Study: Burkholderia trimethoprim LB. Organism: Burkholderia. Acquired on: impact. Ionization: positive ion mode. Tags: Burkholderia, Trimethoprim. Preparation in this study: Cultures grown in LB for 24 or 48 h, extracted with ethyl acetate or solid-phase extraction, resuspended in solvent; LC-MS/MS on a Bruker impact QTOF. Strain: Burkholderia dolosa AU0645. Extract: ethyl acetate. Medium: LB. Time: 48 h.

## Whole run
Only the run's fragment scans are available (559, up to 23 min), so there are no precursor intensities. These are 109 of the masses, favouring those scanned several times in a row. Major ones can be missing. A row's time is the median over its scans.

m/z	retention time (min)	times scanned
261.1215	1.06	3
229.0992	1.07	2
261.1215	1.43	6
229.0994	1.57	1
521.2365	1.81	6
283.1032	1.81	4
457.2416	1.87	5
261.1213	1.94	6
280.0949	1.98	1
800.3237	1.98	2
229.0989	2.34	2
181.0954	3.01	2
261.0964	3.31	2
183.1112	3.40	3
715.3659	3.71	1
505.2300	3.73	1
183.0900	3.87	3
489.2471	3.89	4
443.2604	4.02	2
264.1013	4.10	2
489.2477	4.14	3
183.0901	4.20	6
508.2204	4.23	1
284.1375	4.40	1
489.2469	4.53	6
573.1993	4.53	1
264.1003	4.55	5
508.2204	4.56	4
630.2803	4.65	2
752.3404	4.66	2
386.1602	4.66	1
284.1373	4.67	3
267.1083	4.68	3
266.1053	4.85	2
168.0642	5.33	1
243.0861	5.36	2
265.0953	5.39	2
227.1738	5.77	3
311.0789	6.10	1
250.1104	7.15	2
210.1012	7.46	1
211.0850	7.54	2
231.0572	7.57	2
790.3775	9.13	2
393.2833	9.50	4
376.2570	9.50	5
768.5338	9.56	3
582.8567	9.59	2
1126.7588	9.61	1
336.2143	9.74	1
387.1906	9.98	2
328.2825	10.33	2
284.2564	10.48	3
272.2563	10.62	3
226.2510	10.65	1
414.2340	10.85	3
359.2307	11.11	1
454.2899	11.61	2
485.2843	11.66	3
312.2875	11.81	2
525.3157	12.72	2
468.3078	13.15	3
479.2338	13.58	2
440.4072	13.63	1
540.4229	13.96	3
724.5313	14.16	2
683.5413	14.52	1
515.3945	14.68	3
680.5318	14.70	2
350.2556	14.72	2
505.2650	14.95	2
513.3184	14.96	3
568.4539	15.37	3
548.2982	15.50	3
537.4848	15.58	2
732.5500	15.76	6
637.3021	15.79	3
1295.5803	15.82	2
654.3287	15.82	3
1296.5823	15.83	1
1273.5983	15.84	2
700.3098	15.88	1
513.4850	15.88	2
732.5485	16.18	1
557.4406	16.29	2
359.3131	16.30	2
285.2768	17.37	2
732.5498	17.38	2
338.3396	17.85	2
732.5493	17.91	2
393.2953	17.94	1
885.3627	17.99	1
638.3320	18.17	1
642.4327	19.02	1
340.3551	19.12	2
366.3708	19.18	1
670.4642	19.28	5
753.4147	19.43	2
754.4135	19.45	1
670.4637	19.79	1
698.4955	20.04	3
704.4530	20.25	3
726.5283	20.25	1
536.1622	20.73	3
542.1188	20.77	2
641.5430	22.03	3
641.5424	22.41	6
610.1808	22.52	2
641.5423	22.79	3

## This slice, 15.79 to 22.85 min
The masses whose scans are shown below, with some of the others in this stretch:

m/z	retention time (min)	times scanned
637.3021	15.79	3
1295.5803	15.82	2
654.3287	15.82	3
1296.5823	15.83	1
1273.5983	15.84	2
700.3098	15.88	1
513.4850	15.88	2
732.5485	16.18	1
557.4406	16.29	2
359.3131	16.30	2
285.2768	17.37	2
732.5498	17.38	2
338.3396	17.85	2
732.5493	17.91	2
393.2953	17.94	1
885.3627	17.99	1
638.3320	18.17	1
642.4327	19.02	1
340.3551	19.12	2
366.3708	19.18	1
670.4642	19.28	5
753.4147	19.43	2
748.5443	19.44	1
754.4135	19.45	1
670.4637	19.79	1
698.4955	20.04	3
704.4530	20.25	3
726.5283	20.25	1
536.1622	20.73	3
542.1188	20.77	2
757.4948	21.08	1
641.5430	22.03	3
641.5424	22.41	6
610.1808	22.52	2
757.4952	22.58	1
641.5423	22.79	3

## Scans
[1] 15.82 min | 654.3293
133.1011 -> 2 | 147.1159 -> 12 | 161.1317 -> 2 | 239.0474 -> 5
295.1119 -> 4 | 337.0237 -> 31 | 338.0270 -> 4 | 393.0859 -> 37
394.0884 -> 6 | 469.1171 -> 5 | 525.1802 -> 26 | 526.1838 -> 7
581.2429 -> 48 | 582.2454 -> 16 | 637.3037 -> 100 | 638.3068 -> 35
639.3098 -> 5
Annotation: Mass differences fit NH3 to 637.3037. Low-mass fragments fit 147.1159 C11H15+. Formula candidates: C42H44N3O4+ 0.21. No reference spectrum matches.

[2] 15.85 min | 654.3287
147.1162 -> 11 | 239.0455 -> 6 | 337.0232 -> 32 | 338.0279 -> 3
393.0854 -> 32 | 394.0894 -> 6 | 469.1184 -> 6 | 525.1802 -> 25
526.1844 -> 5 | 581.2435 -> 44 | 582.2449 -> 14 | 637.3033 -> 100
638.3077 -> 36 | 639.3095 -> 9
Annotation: Ion formula probably C33H54NO8P2+. The call may need more than this one scan. Confidence 0.54.
Fragment ions:
- 147.1162 C11H15+
- 239.0455 C11H12O4P+
- 393.0854 C15H23O8P2+
- 637.3033 C33H51O8P2+
Structure candidates for C33H50O8P2 [M+NH4]+, most likely first:
- CC(C)(C)c1ccc(OP2(=O)OCC3(CO2)COP(=O)(Oc2ccc(C(C)(C)C)cc2C(C)(C)C)OC3)c(C(C)(C)C)c1: 0.25
- something else: 0.75

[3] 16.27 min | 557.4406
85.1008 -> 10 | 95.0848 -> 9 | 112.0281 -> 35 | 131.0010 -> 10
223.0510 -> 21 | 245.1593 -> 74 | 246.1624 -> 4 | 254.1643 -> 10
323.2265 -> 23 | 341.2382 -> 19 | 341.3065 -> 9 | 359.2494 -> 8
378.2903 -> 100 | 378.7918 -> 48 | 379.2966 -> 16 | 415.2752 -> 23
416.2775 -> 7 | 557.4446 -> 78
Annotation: Low-mass fragments fit 95.0848 C7H11+, 85.1008 C6H13+. No formula scored well. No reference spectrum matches.

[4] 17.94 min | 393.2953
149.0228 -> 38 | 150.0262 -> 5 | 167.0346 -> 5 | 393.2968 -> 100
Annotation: Ion C22H42NaO4+, likely [M+Na]+ of C22H42O4; structure open.

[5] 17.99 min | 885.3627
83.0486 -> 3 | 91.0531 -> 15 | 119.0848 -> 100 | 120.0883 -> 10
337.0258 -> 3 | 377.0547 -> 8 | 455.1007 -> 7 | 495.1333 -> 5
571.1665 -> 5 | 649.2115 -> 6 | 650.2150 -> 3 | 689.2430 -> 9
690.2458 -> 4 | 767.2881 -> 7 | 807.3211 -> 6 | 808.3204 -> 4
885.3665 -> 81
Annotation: Tentatively CC(C)(c1ccccc1)c1ccc(OP2(=O)OCC3(CO2)COP(=O)(Oc2ccc(C(C)(C)c4ccccc4)cc2C(C)(C)c2ccccc2)OC3)c(C(C)(C)c2ccccc2)c1 (C53H58O8P2, [M+H]+). This scan alone may not settle the call. Confidence 0.52.
Fragment ions:
- 91.0531 C7H7+
- 119.0848 C9H11+
- 377.0547 C21H14O5P+
- 649.2115 C42H34O5P+
- 689.2430 C45H38O5P+
- 885.3665 C53H59O8P2+ precursor
Structure candidates for C53H58O8P2 [M+H]+, most likely first:
- CC(C)(c1ccccc1)c1ccc(OP2(=O)OCC3(CO2)COP(=O)(Oc2ccc(C(C)(C)c4ccccc4)cc2C(C)(C)c2ccccc2)OC3)c(C(C)(C)c2ccccc2)c1: 0.52
- something else: 0.48

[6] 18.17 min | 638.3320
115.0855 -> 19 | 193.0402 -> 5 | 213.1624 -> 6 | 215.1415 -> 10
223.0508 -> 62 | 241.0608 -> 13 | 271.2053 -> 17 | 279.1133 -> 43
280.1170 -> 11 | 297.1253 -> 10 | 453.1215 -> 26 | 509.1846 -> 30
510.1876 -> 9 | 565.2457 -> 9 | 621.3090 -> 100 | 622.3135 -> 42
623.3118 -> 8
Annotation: Ion formula probably C33H54NO7P2+. Confidence 0.67.
Fragment ions:
- 213.1624 C16H21+
- 215.1415 C15H19O+
- 223.0508 C11H12O3P+
- 241.0608 C11H14O4P+
- 271.2053 C19H27O+
- 279.1133 C15H20O3P+
- 297.1253 C22H17O+
- 453.1215 C21H27O7P2+
- 509.1846 C25H35O7P2+
- 565.2457 C29H43O7P2+
- 621.3090 C33H51O7P2+
Structure candidates for C33H50O7P2 [M+NH4]+, most likely first:
- CC(C)(C)c1ccc(OP2OCC3(CO2)COP(=O)(Oc2ccc(C(C)(C)C)cc2C(C)(C)C)OC3)c(C(C)(C)C)c1: 0.45
- something else: 0.55

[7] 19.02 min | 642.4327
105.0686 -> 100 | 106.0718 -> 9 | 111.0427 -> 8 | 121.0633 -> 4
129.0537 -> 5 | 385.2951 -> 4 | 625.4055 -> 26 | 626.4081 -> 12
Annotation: Ion formula probably C38H60NO7+. Confidence 0.63.
Fragment ions:
- 105.0686 C8H9+
- 111.0427 C6H7O2+
- 121.0633 C8H9O+
- 129.0537 C6H9O3+
- 625.4055 C38H57O7+
Structure candidates for C38H56O7 [M+NH4]+, most likely first:
- CCCCCCCCCCCCCCCC(=O)OCC(O)C1OC(c2ccc(C)cc2)OC2COC(c3ccc(C)cc3)OC21 (in silico): 0.16
- something else: 0.84

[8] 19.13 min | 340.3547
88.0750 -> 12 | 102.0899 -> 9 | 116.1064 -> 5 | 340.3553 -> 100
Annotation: Tentatively Docosanamide, CCCCCCCCCCCCCCCCCCCCCC(N)=O or a related isomer (C22H45NO, [M+H]+). Confidence 0.69. Class: Fatty Acyls.
Fragment ions:
- 88.0750 C4H10NO+
- 102.0899 C5H12NO+
- 116.1064 C6H14NO+
- 340.3553 C22H46NO+ precursor

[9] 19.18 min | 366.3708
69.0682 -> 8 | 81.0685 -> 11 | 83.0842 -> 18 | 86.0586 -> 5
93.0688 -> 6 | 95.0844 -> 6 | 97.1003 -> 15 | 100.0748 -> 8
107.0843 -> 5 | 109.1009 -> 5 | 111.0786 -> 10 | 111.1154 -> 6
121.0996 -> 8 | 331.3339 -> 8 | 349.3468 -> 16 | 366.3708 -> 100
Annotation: Ion C24H48NO+, likely [M+H]+ of C24H47NO; structure open. This scan alone may not settle the call. Confidence 0.89.
Fragment ions:
- 81.0685 C6H9+
- 83.0842 C6H11+
- 86.0586 C4H8NO+
- 93.0688 C7H9+
- 95.0844 C7H11+
- 97.1003 C7H13+
- 100.0748 C5H10NO+
- 107.0843 C8H11+
- 109.1009 C8H13+
- 111.1154 C8H15+
- 121.0996 C9H13+
- 331.3339 C24H43+
- 366.3708 C24H48NO+ precursor

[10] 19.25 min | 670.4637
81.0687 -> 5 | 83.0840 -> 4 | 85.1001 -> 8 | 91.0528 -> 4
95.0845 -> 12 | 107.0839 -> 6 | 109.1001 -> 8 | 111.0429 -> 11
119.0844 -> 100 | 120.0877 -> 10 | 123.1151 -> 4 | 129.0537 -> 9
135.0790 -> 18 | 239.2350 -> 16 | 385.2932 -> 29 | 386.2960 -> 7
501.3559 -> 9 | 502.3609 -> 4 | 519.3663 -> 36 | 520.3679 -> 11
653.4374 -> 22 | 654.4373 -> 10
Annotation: Ion formula probably C40H64NO7+. Confidence 0.70.
Fragment ions:
- 81.0687 C6H9+
- 85.1001 C6H13+
- 91.0528 C7H7+
- 95.0845 C7H11+
- 107.0839 C8H11+
- 109.1001 C8H13+
- 111.0429 C6H7O2+
- 119.0844 C9H11+
- 123.1151 C9H15+
- 129.0537 C6H9O3+
- 135.0790 C9H11O+
- 239.2350 C16H31O+
- 385.2932 C22H41O5+
- 501.3559 C31H49O5+
- 519.3663 C31H51O6+
- 653.4374 C40H61O7+
Structure candidates for C40H60O7 [M+NH4]+, most likely first:
- CCCCCCCCCCCCCCCC(=O)OCC(O)C1OC(c2ccc(C)c(C)c2)OC2COC(c3ccc(C)c(C)c3)OC21 (in silico): 0.11
- CCCCCCCCCCCCCCCC(=O)OC(CO)C1OC(c2ccc(C)c(C)c2)OC2COC(c3ccc(C)c(C)c3)OC21 (in silico): 0.03
- something else: 0.86

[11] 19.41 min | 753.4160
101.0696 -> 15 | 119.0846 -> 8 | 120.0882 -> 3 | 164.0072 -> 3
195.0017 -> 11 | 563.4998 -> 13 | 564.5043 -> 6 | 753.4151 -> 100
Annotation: Low-mass fragments fit 119.0846 C9H11+, 101.0696 C4H9N2O+. No formula scored well. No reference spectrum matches.

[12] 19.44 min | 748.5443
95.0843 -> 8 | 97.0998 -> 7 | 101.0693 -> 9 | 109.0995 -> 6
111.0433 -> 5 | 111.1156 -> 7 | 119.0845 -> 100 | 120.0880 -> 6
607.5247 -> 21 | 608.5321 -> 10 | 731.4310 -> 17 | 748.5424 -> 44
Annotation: Ion C40H79NO9P+, likely [M+H]+ of C40H78NO9P; structure open. This scan alone may not settle the call. Confidence 0.78.
Fragment ions:
- 95.0843 C7H11+
- 97.0998 C7H13+
- 111.0433 C6H7O2+
- 111.1156 C8H15+
- 119.0845 C9H11+
- 607.5247 C38H71O5+
- 608.5321 C34H75NO5P+
- 748.5424 C40H79NO9P+ precursor

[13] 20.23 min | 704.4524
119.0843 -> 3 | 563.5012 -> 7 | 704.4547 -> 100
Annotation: Ion formula probably C42H64NaO7+. The selected precursor is its M+1 isotope peak.

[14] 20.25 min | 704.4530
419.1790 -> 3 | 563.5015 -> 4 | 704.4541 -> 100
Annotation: Ion formula probably C42H64NaO7+. The selected precursor is its M+1 isotope peak.

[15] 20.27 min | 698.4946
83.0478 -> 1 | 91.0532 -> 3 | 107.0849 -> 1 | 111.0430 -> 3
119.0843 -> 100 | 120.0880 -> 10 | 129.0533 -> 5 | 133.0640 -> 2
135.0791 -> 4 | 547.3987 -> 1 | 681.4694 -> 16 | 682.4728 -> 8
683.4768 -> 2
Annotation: Ion C42H68NO7+, likely [M+NH4]+ of C42H64O7; structure open. Confidence 0.72.
Fragment ions:
- 119.0843 C9H11+
- 129.0533 C6H9O3+
- 681.4694 C42H65O7+
Structure candidates for C42H64O7 [M+NH4]+, most likely first:
- CCCCCCCCCCCCCCCCCC(=O)OCC(O)C1OC(c2ccc(C)c(C)c2)OC2COC(c3ccc(C)c(C)c3)OC21: 0.33
- something else: 0.67

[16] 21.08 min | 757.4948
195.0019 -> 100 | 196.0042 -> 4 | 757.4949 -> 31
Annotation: Ion C39H75NaO10P+, likely [M+Na]+ of C39H75O10P; structure open. Confidence 0.98.
Fragment ions:
- 195.0019 C3H9NaO6P+
- 757.4949 C39H75NaO10P+ precursor

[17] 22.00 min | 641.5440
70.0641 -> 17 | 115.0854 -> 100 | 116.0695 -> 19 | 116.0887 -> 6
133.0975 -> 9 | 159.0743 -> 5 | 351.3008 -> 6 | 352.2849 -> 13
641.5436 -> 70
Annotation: Ion C37H73N2O6+, likely [M+H]+ of C37H72N2O6; structure open. Confidence 0.84. Class: Carboxylic acids and derivatives.
Fragment ions:
- 70.0641 C4H8N+
- 115.0854 C5H11N2O+
- 116.0695 C5H10NO2+
- 352.2849 C24H36N2+•
- 641.5436 C37H73N2O6+ precursor

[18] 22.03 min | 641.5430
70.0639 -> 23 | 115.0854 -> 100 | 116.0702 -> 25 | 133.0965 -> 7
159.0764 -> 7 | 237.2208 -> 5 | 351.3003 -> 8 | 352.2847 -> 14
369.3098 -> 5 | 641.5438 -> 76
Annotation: Ion C37H73N2O6+, likely [M+H]+ of C37H72N2O6; structure open. Confidence 0.84.
Fragment ions:
- 70.0639 C4H8N+
- 115.0854 C5H11N2O+
- 116.0702 C5H10NO2+
- 133.0965 C5H13N2O2+
- 159.0764 C6H11N2O3+
- 237.2208 C16H29O+
- 352.2847 C24H36N2+•
- 369.3098 C21H41N2O3+
- 641.5438 C37H73N2O6+ precursor

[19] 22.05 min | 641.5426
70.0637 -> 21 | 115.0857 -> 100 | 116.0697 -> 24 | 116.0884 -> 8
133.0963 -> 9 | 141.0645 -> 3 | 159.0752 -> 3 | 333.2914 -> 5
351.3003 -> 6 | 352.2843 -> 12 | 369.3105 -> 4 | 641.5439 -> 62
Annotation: Ion C37H73N2O6+, likely [M+H]+ of C37H72N2O6; structure open. Confidence 0.84.
Fragment ions:
- 115.0857 C5H11N2O+
- 116.0697 C5H10NO2+
- 133.0963 C5H13N2O2+
- 352.2843 C21H38NO3+
- 641.5439 C37H73N2O6+ precursor

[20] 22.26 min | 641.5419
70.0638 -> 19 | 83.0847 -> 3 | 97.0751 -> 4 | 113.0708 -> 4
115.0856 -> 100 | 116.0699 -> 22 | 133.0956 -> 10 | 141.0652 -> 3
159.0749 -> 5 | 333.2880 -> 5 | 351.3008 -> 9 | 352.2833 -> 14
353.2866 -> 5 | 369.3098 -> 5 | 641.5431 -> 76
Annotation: Ion C37H73N2O6+, likely [M+H]+ of C37H72N2O6; structure open. Confidence 0.84.
Fragment ions:
- 70.0638 C4H8N+
- 97.0751 C5H9N2+
- 115.0856 C5H11N2O+
- 116.0699 C5H10NO2+
- 133.0956 C5H13N2O2+
- 159.0749 C6H11N2O3+
- 333.2880 C21H37N2O+
- 351.3008 C26H39+
- 352.2833 C21H38NO3+
- 369.3098 C21H41N2O3+
- 641.5431 C37H73N2O6+ precursor

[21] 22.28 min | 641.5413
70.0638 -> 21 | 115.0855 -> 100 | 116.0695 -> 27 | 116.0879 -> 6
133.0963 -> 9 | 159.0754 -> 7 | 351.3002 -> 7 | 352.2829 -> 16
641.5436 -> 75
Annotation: Ion C37H73N2O6+, likely [M+H]+ of C37H72N2O6; structure open. Confidence 0.84.
Fragment ions:
- 70.0638 C4H8N+
- 115.0855 C5H11N2O+
- 116.0695 C5H10NO2+
- 133.0963 C5H13N2O2+
- 159.0754 C6H11N2O3+
- 351.3002 C21H39N2O2+
- 352.2829 C21H38NO3+
- 641.5436 C37H73N2O6+ precursor

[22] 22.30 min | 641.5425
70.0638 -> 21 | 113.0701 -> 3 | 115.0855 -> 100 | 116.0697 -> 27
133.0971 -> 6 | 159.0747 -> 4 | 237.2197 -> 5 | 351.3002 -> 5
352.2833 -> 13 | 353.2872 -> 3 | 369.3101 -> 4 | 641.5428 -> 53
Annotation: Ion C37H73N2O6+, likely [M+H]+ of C37H72N2O6; structure open. Confidence 0.84.
Fragment ions:
- 70.0638 C4H8N+
- 115.0855 C5H11N2O+
- 116.0697 C5H10NO2+
- 133.0971 C5H13N2O2+
- 159.0747 C6H11N2O3+
- 237.2197 C16H29O+
- 351.3002 C21H39N2O2+
- 352.2833 C21H38NO3+
- 641.5428 C37H73N2O6+ precursor

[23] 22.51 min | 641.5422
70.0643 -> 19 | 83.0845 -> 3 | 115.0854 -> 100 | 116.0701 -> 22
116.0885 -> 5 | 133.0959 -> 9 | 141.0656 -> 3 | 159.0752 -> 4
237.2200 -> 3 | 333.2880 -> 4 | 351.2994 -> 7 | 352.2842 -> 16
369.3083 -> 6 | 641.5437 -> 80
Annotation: Ion C37H73N2O6+, likely [M+H]+ of C37H72N2O6; structure open. Confidence 0.84. Class: Carboxylic acids and derivatives.
Fragment ions:
- 70.0643 C4H8N+
- 115.0854 C5H11N2O+
- 116.0701 C5H10NO2+
- 133.0959 C5H13N2O2+
- 159.0752 C6H11N2O3+
- 351.2994 C21H39N2O2+
- 352.2842 C21H38NO3+
- 369.3083 C21H41N2O3+
- 641.5437 C37H73N2O6+ precursor

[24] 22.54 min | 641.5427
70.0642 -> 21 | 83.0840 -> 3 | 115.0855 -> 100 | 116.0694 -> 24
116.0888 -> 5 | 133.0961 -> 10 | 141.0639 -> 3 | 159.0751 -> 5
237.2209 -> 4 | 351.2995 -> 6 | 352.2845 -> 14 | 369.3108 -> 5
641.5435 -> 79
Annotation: Ion C37H73N2O6+, likely [M+H]+ of C37H72N2O6; structure open. Confidence 0.84.
Fragment ions:
- 70.0642 C4H8N+
- 115.0855 C5H11N2O+
- 116.0694 C5H10NO2+
- 133.0961 C5H13N2O2+
- 159.0751 C6H11N2O3+
- 237.2209 C16H29O+
- 351.2995 C21H39N2O2+
- 352.2845 C24H36N2+•
- 369.3108 C21H41N2O3+
- 641.5435 C37H73N2O6+ precursor

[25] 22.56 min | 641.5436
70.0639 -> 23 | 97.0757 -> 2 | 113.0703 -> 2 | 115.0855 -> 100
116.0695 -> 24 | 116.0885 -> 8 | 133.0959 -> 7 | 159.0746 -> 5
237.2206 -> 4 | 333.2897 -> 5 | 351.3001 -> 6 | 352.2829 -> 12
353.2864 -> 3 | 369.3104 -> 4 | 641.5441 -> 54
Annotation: Ion C37H73N2O6+, likely [M+H]+ of C37H72N2O6; structure open. Confidence 0.84.
Fragment ions:
- 70.0639 C4H8N+
- 115.0855 C5H11N2O+
- 116.0695 C5H10NO2+
- 133.0959 C5H13N2O2+
- 159.0746 C6H11N2O3+
- 237.2206 C16H29O+
- 351.3001 C21H39N2O2+
- 352.2829 C21H38NO3+
- 641.5441 C37H73N2O6+ precursor

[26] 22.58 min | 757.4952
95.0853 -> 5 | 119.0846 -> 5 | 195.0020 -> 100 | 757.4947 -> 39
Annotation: Ion formula probably C39H75NaO10P+.
Fragment ions:
- 95.0853 C7H11+
- 119.0846 C9H11+
- 195.0020 C3H9NaO6P+
- 757.4947 C39H75NaO10P+ precursor

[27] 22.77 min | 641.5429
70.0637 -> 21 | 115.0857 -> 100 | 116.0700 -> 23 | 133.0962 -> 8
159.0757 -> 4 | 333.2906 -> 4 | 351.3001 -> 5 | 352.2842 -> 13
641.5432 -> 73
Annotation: Ion C37H73N2O6+, likely [M+H]+ of C37H72N2O6; structure open. Confidence 0.84.
Fragment ions:
- 70.0637 C4H8N+
- 115.0857 C5H11N2O+
- 116.0700 C5H10NO2+
- 133.0962 C5H13N2O2+
- 159.0757 C6H11N2O3+
- 351.3001 C21H39N2O2+
- 352.2842 C21H38NO3+
- 641.5432 C37H73N2O6+ precursor

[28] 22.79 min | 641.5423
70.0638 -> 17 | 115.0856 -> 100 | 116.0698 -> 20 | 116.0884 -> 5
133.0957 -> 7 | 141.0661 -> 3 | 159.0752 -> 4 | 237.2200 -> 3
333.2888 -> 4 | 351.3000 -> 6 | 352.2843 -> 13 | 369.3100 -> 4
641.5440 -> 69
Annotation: Ion C37H73N2O6+, likely [M+H]+ of C37H72N2O6; structure open. Confidence 0.84.
Fragment ions:
- 70.0638 C4H8N+
- 115.0856 C5H11N2O+
- 116.0698 C5H10NO2+
- 133.0957 C5H13N2O2+
- 159.0752 C6H11N2O3+
- 351.3000 C21H39N2O2+
- 352.2843 C21H38NO3+
- 369.3100 C21H41N2O3+
- 641.5440 C37H73N2O6+ precursor

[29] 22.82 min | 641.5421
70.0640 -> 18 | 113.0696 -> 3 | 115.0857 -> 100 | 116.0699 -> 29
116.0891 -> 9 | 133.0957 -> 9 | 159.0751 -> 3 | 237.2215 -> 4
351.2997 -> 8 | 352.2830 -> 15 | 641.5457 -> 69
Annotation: Ion C37H73N2O6+, likely [M+H]+ of C37H72N2O6; structure open. Confidence 0.84.
Fragment ions:
- 70.0640 C4H8N+
- 115.0857 C5H11N2O+
- 116.0699 C5H10NO2+
- 133.0957 C5H13N2O2+
- 351.2997 C21H39N2O2+
- 352.2830 C21H38NO3+
- 641.5457 C37H73N2O6+ precursor

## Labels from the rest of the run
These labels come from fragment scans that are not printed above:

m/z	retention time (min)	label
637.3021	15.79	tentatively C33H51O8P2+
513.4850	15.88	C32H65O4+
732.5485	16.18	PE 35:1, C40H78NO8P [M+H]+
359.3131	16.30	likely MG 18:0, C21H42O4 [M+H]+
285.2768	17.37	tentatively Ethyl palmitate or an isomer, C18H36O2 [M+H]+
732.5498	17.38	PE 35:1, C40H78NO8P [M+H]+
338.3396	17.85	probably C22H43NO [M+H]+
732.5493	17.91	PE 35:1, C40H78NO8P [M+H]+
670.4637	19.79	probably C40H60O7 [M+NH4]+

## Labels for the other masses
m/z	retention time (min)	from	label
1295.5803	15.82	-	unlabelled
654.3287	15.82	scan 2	tentatively C33H54NO8P2+
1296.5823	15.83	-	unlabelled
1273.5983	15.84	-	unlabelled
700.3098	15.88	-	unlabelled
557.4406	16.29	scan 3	unlabelled
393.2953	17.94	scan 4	probably C22H42O4 [M+Na]+
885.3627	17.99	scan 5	tentatively CC(C)(c1ccccc1)c1ccc(OP2(=O)OCC3(CO2)COP(=O)(Oc2ccc(C(C)(C)c4ccccc4)cc2C(C)(C)c2ccccc2)OC3)c(C(C)(C)c2ccccc2)c1, C53H58O8P2 [M+H]+, usually a lab contaminant
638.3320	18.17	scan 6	tentatively C33H54NO7P2+
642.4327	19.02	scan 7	tentatively C38H60NO7+
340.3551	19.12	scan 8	tentatively Docosanamide or an isomer, C22H45NO [M+H]+, usually a lab contaminant
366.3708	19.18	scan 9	probably C24H47NO [M+H]+
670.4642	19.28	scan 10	tentatively C40H64NO7+
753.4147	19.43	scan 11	unlabelled
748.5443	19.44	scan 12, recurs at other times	probably C40H78NO9P [M+H]+ (perhaps background, or a peak's tail)
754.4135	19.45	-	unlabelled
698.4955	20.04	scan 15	probably C42H64O7 [M+NH4]+
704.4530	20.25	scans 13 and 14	perhaps an isotope peak of C42H64NaO7+
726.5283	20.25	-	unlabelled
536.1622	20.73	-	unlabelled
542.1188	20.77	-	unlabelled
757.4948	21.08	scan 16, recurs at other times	probably C39H75O10P [M+Na]+ (perhaps background, or a peak's tail)
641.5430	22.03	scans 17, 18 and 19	probably C37H72N2O6 [M+H]+
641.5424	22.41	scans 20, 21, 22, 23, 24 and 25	probably C37H72N2O6 [M+H]+
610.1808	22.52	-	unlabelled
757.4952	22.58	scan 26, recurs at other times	tentatively C39H75NaO10P+ (perhaps background, or a peak's tail)
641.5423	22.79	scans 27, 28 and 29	probably C37H72N2O6 [M+H]+